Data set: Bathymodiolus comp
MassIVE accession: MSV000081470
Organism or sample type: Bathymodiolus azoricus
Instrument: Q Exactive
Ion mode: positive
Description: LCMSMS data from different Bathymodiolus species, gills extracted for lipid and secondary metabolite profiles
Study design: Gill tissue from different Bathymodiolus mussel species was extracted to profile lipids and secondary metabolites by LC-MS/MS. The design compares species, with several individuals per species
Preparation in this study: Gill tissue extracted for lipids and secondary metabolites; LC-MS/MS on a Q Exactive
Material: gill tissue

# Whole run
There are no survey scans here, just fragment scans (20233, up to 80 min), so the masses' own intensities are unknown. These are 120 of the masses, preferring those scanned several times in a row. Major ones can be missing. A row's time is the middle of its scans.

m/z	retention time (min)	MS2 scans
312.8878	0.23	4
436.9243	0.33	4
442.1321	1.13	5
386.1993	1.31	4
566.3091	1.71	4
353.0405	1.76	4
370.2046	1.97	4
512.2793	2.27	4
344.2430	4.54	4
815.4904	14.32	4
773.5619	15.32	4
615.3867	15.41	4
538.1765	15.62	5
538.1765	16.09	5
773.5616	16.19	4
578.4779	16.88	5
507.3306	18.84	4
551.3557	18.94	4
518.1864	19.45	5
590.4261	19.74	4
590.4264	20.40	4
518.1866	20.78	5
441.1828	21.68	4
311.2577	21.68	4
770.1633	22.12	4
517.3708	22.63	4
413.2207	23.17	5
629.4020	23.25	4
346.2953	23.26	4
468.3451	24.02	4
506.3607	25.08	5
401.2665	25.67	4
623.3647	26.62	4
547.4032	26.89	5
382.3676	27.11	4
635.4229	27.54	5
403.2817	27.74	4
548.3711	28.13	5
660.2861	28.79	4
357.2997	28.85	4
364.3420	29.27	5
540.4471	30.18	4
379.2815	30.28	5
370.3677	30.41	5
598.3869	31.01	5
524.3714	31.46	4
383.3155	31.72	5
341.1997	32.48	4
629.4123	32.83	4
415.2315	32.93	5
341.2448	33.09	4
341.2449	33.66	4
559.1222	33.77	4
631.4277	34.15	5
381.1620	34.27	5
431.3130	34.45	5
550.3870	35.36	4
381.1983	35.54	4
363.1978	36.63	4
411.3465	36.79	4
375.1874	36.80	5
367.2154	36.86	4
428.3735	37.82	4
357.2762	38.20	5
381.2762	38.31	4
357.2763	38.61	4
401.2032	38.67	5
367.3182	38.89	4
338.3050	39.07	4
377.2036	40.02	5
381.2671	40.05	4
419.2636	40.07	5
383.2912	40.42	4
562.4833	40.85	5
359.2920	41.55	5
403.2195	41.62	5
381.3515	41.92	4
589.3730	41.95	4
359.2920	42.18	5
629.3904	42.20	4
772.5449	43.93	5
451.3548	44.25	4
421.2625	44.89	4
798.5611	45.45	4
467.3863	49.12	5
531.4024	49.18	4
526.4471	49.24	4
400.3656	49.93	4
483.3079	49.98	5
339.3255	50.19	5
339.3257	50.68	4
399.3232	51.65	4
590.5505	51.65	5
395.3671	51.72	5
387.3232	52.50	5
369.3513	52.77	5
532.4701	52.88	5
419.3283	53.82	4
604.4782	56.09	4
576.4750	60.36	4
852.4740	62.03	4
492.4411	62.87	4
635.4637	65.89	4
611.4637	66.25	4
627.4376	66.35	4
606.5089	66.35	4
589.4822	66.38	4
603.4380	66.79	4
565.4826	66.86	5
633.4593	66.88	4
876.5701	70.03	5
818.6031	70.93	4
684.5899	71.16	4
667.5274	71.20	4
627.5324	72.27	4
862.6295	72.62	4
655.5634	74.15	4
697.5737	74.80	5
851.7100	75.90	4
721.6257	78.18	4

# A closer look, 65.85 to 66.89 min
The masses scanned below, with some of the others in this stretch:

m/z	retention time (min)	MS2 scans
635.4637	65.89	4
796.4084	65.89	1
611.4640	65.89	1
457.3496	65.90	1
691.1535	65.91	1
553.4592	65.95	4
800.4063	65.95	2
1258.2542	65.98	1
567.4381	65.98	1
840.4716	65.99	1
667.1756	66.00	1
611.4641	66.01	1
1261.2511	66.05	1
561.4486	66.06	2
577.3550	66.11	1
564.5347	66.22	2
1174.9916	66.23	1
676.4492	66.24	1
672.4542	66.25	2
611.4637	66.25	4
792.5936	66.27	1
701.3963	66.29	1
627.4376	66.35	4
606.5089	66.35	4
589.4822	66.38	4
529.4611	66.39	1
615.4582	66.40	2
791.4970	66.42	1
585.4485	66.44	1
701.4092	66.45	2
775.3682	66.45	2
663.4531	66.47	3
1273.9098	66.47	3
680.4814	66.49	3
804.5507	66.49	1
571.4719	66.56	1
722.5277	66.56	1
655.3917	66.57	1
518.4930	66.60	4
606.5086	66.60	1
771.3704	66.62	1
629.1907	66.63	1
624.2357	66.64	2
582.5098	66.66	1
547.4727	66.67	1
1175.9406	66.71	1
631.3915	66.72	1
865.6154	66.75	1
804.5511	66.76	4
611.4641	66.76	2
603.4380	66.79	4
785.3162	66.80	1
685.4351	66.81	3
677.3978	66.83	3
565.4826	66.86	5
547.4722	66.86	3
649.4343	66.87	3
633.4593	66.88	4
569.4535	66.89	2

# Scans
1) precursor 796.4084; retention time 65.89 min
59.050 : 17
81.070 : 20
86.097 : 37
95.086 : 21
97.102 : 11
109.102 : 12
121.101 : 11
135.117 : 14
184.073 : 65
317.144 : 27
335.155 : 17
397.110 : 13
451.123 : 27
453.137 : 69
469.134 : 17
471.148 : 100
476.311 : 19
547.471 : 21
Low-mass fragments fit 135.117 C10H15+, 121.101 C9H13+, 109.102 C8H13+, 97.102 C7H13+, 95.086 C7H11+, 86.097 C5H12N+, 81.070 C6H9+, 59.050 C3H7O+. No confident formula. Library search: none.

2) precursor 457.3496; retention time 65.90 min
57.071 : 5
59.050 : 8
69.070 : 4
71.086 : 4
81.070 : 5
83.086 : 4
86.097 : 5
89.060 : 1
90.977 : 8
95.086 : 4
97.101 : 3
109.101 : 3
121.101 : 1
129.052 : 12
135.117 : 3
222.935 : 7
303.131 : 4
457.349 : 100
Low-mass fragments fit 135.117 C10H15+, 121.101 C9H13+, 109.101 C8H13+, 97.101 C7H13+, 95.086 C7H11+, 89.060 C4H9O2+, 86.097 C5H12N+, 83.086 C6H11+, 81.070 C6H9+, 71.086 C5H11+, 69.070 C5H9+, 59.050 C3H7O+. No confident formula. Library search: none.

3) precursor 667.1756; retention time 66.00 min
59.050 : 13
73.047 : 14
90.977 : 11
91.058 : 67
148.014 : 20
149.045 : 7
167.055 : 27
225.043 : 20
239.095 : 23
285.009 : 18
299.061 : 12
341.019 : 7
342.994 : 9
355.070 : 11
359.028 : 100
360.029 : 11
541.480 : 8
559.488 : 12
Reads as siloxane background ion. Confidence 0.95.

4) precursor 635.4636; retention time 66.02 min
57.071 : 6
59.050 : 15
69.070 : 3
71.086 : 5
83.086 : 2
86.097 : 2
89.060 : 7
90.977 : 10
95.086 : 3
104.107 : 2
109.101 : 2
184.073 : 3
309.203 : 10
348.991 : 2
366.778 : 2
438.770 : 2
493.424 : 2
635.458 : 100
Low-mass fragments fit 109.101 C8H13+, 104.107 C5H14NO+, 95.086 C7H11+, 89.060 C4H9O2+, 86.097 C5H12N+, 83.086 C6H11+, 71.086 C5H11+, 69.070 C5H9+, 57.071 C4H9+. Commonly read as 89.060 (polyethylene glycol unit), though other structures fit. No confident formula. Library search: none.

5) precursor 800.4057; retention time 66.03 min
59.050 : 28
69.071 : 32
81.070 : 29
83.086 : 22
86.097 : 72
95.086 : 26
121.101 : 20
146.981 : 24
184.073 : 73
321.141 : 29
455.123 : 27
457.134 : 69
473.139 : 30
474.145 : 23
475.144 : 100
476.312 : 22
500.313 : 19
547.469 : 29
Low-mass fragments fit 121.101 C9H13+, 95.086 C7H11+, 86.097 C5H12N+, 83.086 C6H11+, 81.070 C6H9+, 69.071 C5H9+, 59.050 C3H7O+. No confident formula. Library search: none.

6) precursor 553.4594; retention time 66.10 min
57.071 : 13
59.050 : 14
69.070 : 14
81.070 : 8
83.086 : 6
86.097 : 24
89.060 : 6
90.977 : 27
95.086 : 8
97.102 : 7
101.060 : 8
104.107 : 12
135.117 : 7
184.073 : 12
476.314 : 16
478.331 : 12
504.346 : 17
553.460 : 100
Low-mass fragments fit 135.117 C10H15+, 104.107 C5H14NO+, 101.060 C5H9O2+, 97.102 C7H13+, 95.086 C7H11+, 89.060 C4H9O2+, 86.097 C5H12N+, 83.086 C6H11+, 81.070 C6H9+, 69.070 C5H9+, 59.050 C3H7O+, 57.071 C4H9+. Commonly read as 104.107 (choline), 89.060 (polyethylene glycol unit), though other structures fit. No confident formula. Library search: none.

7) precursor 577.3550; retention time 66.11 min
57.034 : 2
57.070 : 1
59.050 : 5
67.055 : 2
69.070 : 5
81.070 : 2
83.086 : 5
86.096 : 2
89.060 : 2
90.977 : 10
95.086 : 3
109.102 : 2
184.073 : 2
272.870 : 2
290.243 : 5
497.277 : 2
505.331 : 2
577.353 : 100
Low-mass fragments fit 109.102 C8H13+, 95.086 C7H11+, 89.060 C4H9O2+, 86.096 C5H12N+, 83.086 C6H11+, 81.070 C6H9+, 69.070 C5H9+, 67.055 C5H7+, 59.050 C3H7O+, 57.070 C4H9+, 57.034 C3H5O+. Commonly read as 89.060 (polyethylene glycol unit), though other structures fit. No confident formula. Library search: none.

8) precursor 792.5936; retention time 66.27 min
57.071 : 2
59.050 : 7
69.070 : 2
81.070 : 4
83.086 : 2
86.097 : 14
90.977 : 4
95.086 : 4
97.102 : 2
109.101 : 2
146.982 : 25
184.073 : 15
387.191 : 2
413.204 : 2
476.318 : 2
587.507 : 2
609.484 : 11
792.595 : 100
Low-mass fragments fit 109.101 C8H13+, 97.102 C7H13+, 95.086 C7H11+, 86.097 C5H12N+, 83.086 C6H11+, 81.070 C6H9+, 69.070 C5H9+, 59.050 C3H7O+, 57.071 C4H9+. No confident formula. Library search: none.

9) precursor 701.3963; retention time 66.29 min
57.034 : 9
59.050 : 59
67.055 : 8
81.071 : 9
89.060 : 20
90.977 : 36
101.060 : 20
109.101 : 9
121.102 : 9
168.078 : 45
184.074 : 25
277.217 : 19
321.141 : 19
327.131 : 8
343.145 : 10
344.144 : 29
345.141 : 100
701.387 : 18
Low-mass fragments fit 121.102 C9H13+, 109.101 C8H13+, 101.060 C5H9O2+, 89.060 C4H9O2+, 81.071 C6H9+, 67.055 C5H7+, 57.034 C3H5O+. Commonly read as 89.060 (polyethylene glycol unit), though other structures fit. No confident formula. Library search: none.

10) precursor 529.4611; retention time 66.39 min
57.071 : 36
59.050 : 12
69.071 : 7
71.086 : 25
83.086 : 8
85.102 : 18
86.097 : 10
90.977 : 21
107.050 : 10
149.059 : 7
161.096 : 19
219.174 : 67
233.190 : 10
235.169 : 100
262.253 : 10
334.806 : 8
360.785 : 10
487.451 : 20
Precursor loses C2H2O to 487.451. Low-mass fragments fit 107.050 C7H7O+, 86.097 C5H12N+, 85.102 C6H13+, 83.086 C6H11+, 71.086 C5H11+, 69.071 C5H9+, 59.050 C3H7O+, 57.071 C4H9+. No confident formula. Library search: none.

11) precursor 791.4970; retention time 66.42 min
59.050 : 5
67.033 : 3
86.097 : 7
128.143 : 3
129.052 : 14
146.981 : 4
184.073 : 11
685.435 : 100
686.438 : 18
Ion formula probably C43H77KO8P+. Another ion of the same compound would help confirm this.

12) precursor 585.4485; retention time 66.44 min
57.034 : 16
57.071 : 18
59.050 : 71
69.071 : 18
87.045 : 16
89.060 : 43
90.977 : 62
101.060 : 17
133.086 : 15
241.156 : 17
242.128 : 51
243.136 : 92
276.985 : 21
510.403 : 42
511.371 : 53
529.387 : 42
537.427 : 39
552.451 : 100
Precursor loses C4H8 to 529.387. Low-mass fragments fit 133.086 C6H13O3+, 101.060 C5H9O2+, 89.060 C4H9O2+, 87.045 C4H7O2+, 69.071 C5H9+, 59.050 C3H7O+, 57.034 C3H5O+. Commonly read as 133.086 (polyethylene glycol unit), 89.060 (polyethylene glycol unit), though other structures fit. No confident formula. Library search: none.

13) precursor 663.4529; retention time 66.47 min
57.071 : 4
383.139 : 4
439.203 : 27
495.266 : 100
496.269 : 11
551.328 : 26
[M+H]+ of C42H63O4P, probably Tris(2,4-di-tert-butylphenyl)phosphate, CC(C)(C)c1ccc(OP(=O)(Oc2ccc(C(C)(C)C)cc2C(C)(C)C)Oc2ccc(C(C)(C)C)cc2C(C)(C)C)c(C(C)(C)C)c1. Confidence 0.82. Likely class: Organic phosphoric acids and derivatives.
Candidates for C42H63O4P [M+H]+, with the chance of each: Tris(2,4-di-tert-butylphenyl)phosphate, CC(C)(C)c1ccc(OP(=O)(Oc2ccc(C(C)(C)C)cc2C(C)(C)C)Oc2ccc(C(C)(C)C)cc2C(C)(C)C)c(C(C)(C)C)c1: 82% | not listed: 18%
Peak formulas, by exact mass: 495.266 C30H40O4P+ | 551.328 C34H48O4P+

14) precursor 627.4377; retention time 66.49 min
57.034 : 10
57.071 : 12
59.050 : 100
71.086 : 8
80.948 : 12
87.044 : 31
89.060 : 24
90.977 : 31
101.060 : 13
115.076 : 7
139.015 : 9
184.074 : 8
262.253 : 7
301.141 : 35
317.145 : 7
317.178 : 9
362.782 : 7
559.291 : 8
Ion formula probably C37H64KO5+.
Peak formulas, by exact mass: 57.034 C3H5O+ | 57.071 C4H9+ | 59.050 C3H7O+ | 71.086 C5H11+ | 87.044 C4H7O2+ | 101.060 C5H9O2+ | 115.076 C6H11O2+ | 139.015 C5H8KO2+ | 301.141 C13H26KO5+

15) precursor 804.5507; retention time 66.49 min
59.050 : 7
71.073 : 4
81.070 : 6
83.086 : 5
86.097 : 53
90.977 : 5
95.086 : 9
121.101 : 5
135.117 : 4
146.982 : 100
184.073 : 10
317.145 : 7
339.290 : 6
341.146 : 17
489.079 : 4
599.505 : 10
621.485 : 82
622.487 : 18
Tentatively the lipid PC 36:4 (C44H80NO8P, [M+Na]+). Confidence 0.57.
Peak formulas, by exact mass: 59.050 C3H7O+ | 81.070 C6H9+ | 83.086 C6H11+ | 86.097 C5H12N+ | 95.086 C7H11+ | 121.101 C9H13+ | 135.117 C10H15+ | 146.982 C2H5NaO4P+ | 339.290 C21H39O3+ | 599.505 C39H67O4+

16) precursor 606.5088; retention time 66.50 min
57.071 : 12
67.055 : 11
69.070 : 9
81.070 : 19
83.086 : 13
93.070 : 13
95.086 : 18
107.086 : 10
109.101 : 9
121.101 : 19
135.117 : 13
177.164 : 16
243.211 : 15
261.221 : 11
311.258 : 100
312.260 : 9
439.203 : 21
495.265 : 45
Lipid: DG 16:1_18:3 (C37H64O5, [M+NH4]+).
Peak formulas, by exact mass: 57.071 C4H9+ | 67.055 C5H7+ | 69.070 C5H9+ | 81.070 C6H9+ | 83.086 C6H11+ | 93.070 C7H9+ | 95.086 C7H11+ | 107.086 C8H11+ | 109.101 C8H13+ | 121.101 C9H13+ | 135.117 C10H15+ | 177.164 C13H21+ | 243.211 C18H27+ | 261.221 C18H29O+

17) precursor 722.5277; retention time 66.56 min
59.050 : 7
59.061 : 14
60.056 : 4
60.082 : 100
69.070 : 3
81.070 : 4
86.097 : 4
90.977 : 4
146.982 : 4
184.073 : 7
Low-mass fragments fit 59.061 C2H7N2+, 59.050 C3H7O+. No confident formula. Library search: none.

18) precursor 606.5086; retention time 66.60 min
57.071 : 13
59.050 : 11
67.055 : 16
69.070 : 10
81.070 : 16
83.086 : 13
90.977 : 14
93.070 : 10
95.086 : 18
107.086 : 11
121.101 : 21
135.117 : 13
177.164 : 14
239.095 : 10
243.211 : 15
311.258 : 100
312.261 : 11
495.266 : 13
Composition C37H68NO5+; not identified further. Confidence 1.00. Likely class: Glycerolipids.
Peak formulas, by exact mass: 57.071 C4H9+ | 59.050 C3H7O+ | 67.055 C5H7+ | 69.070 C5H9+ | 81.070 C6H9+ | 83.086 C6H11+ | 93.070 C7H9+ | 95.086 C7H11+ | 107.086 C8H11+ | 121.101 C9H13+ | 135.117 C10H15+ | 177.164 C13H21+ | 243.211 C18H27+

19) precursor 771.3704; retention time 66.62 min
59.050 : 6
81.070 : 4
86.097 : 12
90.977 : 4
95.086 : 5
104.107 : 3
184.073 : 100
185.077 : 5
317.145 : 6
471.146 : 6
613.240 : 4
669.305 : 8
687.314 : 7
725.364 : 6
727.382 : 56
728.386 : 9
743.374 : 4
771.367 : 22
Precursor loses CO2 to 727.382. Low-mass fragments fit 95.086 C7H11+, 86.097 C5H12N+, 59.050 C3H7O+. No confident formula. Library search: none.

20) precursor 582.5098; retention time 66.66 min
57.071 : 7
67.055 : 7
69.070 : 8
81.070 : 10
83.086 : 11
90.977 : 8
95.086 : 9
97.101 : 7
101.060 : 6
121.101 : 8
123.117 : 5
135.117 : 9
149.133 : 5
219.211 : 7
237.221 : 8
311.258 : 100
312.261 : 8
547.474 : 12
diacylglycerol; DG 16:1_16:1; C35H64O5; [M+NH4]+. Double-bond positions are not determined.
Peak formulas, by exact mass: 57.071 C4H9+ | 67.055 C5H7+ | 69.070 C5H9+ | 81.070 C6H9+ | 83.086 C6H11+ | 95.086 C7H11+ | 97.101 C7H13+ | 101.060 C5H9O2+ | 121.101 C9H13+ | 123.117 C9H15+ | 135.117 C10H15+ | 149.133 C11H17+ | 219.211 C16H27+ | 237.221 C16H29O+ | 311.258 C19H35O3+ | 547.474 C35H63O4+ loss of H2O + NH3

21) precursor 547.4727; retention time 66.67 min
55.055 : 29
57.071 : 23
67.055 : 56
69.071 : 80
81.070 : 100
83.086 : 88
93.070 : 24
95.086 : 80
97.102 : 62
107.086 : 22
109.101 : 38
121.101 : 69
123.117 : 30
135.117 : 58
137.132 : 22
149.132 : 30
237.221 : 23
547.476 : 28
Appears at about the same time as scan 20, and together they fit one molecule, C35H64O5, as [M+NH4]+ there and [M+H-H2O]+ here. The ion is then C35H63O4+.
Peak formulas, by exact mass: 55.055 C4H7+ | 57.071 C4H9+ | 67.055 C5H7+ | 69.071 C5H9+ | 81.070 C6H9+ | 83.086 C6H11+ | 93.070 C7H9+ | 95.086 C7H11+ | 97.102 C7H13+ | 107.086 C8H11+ | 109.101 C8H13+ | 121.101 C9H13+ | 123.117 C9H15+ | 135.117 C10H15+ | 137.132 C10H17+ | 149.132 C11H17+ | 237.221 C16H29O+ | 547.476 C35H63O4+ (precursor)

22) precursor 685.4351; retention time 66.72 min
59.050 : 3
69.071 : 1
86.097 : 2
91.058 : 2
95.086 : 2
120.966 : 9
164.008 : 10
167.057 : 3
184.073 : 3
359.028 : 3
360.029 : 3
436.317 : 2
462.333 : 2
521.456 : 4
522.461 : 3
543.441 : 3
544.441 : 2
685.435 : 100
Low-mass fragments fit 167.057 C6H7N4O2+, 95.086 C7H11+, 86.097 C5H12N+, 69.071 C5H9+, 59.050 C3H7O+. No confident formula. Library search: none.

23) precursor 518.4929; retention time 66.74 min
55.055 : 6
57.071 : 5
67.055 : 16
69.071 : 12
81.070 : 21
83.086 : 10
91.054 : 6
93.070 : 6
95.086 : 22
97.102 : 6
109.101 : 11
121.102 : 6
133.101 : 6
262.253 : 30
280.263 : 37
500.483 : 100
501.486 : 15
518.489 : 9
Composition C34H64NO2+; not identified further. Confidence 0.93.
Peak formulas, by exact mass: 55.055 C4H7+ | 57.071 C4H9+ | 67.055 C5H7+ | 69.071 C5H9+ | 81.070 C6H9+ | 83.086 C6H11+ | 91.054 C7H7+ | 93.070 C7H9+ | 95.086 C7H11+ | 97.102 C7H13+ | 109.101 C8H13+ | 121.102 C9H13+ | 133.101 C10H13+ | 262.253 C18H32N+ | 280.263 C18H34NO+ | 500.483 C34H62NO+ loss of H2O | 518.489 C34H64NO2+ (precursor)

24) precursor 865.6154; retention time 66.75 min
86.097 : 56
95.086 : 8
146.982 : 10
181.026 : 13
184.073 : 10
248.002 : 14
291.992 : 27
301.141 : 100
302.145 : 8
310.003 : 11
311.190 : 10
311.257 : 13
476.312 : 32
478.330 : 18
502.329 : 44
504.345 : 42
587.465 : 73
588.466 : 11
Low-mass fragments fit 95.086 C7H11+, 86.097 C5H12N+. No confident formula. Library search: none.

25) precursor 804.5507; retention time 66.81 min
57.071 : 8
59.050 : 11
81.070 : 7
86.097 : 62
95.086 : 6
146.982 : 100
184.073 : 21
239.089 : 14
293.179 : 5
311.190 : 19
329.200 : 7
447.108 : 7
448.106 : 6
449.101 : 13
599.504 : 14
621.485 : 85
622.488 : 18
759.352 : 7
Ion C44H80NNaO8P+, likely [M+Na]+ of C44H80NO8P; structure open. Confidence 0.85. Likely class: Glycerophospholipids.
Peak formulas, by exact mass: 57.071 C4H9+ | 59.050 C3H7O+ | 81.070 C6H9+ | 86.097 C5H12N+ | 95.086 C7H11+ | 146.982 C2H5NaO4P+ | 239.089 C10H16NaO5+ | 311.190 C20H25NO2+•

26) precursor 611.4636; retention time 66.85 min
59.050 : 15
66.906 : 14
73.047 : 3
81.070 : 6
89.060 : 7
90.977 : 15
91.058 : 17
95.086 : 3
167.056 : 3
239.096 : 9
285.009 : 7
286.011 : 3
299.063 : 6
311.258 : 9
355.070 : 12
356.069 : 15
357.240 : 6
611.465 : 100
Ion formula probably C37H64NaO5+.

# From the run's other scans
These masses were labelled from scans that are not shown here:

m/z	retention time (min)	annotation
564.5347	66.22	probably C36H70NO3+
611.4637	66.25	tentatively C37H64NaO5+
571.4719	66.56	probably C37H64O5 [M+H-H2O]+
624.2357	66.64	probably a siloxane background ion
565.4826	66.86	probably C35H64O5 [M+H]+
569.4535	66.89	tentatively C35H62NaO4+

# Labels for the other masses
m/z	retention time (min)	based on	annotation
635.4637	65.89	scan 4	unlabelled
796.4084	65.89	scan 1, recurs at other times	unlabelled (perhaps background, or a peak's tail)
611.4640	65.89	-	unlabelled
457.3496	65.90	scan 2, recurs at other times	unlabelled (perhaps background, or a peak's tail)
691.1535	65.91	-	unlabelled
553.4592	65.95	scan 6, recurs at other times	unlabelled (perhaps background, or a peak's tail)
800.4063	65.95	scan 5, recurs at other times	unlabelled (perhaps background, or a peak's tail)
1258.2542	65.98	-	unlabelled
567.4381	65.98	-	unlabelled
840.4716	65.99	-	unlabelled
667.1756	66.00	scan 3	probably a siloxane background ion
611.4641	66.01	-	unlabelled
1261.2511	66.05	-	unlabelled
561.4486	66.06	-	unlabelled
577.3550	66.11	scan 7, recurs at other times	unlabelled (perhaps background, or a peak's tail)
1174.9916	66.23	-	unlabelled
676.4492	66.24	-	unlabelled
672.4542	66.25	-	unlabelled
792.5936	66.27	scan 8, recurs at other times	unlabelled (perhaps background, or a peak's tail)
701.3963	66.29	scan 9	unlabelled
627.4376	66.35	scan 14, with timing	probably [M+K]+ of the molecule that gives 606.5089 (DG 16:1_18:3)
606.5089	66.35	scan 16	DG 16:1_18:3, C37H64O5 [M+NH4]+
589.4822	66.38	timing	probably [M+H]+ of the molecule that gives 606.5089 (DG 16:1_18:3)
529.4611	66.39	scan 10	unlabelled
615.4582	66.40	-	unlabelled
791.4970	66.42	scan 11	tentatively C43H77KO8P+
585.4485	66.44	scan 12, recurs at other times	unlabelled (perhaps background, or a peak's tail)
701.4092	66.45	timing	probably [M+K]+ of the molecule that gives 663.4531 (likely Tris(2,4-di-tert-butylphenyl)phosphate), usually a lab contaminant
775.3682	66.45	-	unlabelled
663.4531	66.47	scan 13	likely Tris(2,4-di-tert-butylphenyl)phosphate, C42H63O4P [M+H]+, usually a lab contaminant
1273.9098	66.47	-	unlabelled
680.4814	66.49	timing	probably [M+NH4]+ of the molecule that gives 663.4531 (likely Tris(2,4-di-tert-butylphenyl)phosphate), usually a lab contaminant
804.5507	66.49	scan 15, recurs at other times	tentatively PC 36:4, C44H80NO8P [M+Na]+ (perhaps background, or a peak's tail)
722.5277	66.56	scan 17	unlabelled
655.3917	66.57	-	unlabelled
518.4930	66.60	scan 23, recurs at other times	C34H64NO2+ (perhaps background, or a peak's tail)
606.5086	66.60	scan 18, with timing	probably [M+NH4]+ of the molecule that gives 571.4719 (C37H64O5)
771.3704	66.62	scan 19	unlabelled
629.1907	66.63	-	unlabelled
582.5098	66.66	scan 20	DG 16:1_16:1, C35H64O5 [M+NH4]+
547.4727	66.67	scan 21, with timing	probably [M+H-H2O]+ of the molecule that gives 582.5098 (DG 16:1_16:1)
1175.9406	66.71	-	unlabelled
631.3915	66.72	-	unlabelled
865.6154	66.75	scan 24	unlabelled
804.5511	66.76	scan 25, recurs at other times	probably C44H80NO8P [M+Na]+ (perhaps background, or a peak's tail)
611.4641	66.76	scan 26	tentatively C37H64NaO5+
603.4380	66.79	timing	probably [M+K]+ of the molecule that gives 565.4826 (C35H64O5)
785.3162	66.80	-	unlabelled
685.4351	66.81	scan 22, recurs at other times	unlabelled (perhaps background, or a peak's tail)
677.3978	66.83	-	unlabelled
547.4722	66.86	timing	probably [M+H-H2O]+ of the molecule that gives 565.4826 (C35H64O5)
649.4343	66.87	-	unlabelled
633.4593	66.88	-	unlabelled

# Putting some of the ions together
- At 66.35 min, 3 masses probably come from one molecule, DG 16:1_18:3 (C37H64O5): 606.5089 [M+NH4]+, 589.4822 [M+H]+ and 627.4376 [M+K]+.
- At 66.47 min, 3 masses probably come from one molecule, likely Tris(2,4-di-tert-butylphenyl)phosphate (C42H63O4P), usually a lab contaminant: 663.4531 [M+H]+, 680.4814 [M+NH4]+ and 701.4092 [M+K]+.
- At 66.56 min, 2 masses probably come from one molecule, C37H64O5: 571.4719 [M+H-H2O]+ and 606.5086 [M+NH4]+.
- At 66.66 min, 2 masses probably come from one molecule, DG 16:1_16:1 (C35H64O5): 582.5098 [M+NH4]+ and 547.4727 [M+H-H2O]+.
- At 66.86 min, 3 masses probably come from one molecule, C35H64O5: 565.4826 [M+H]+, 603.4380 [M+K]+ and 547.4722 [M+H-H2O]+.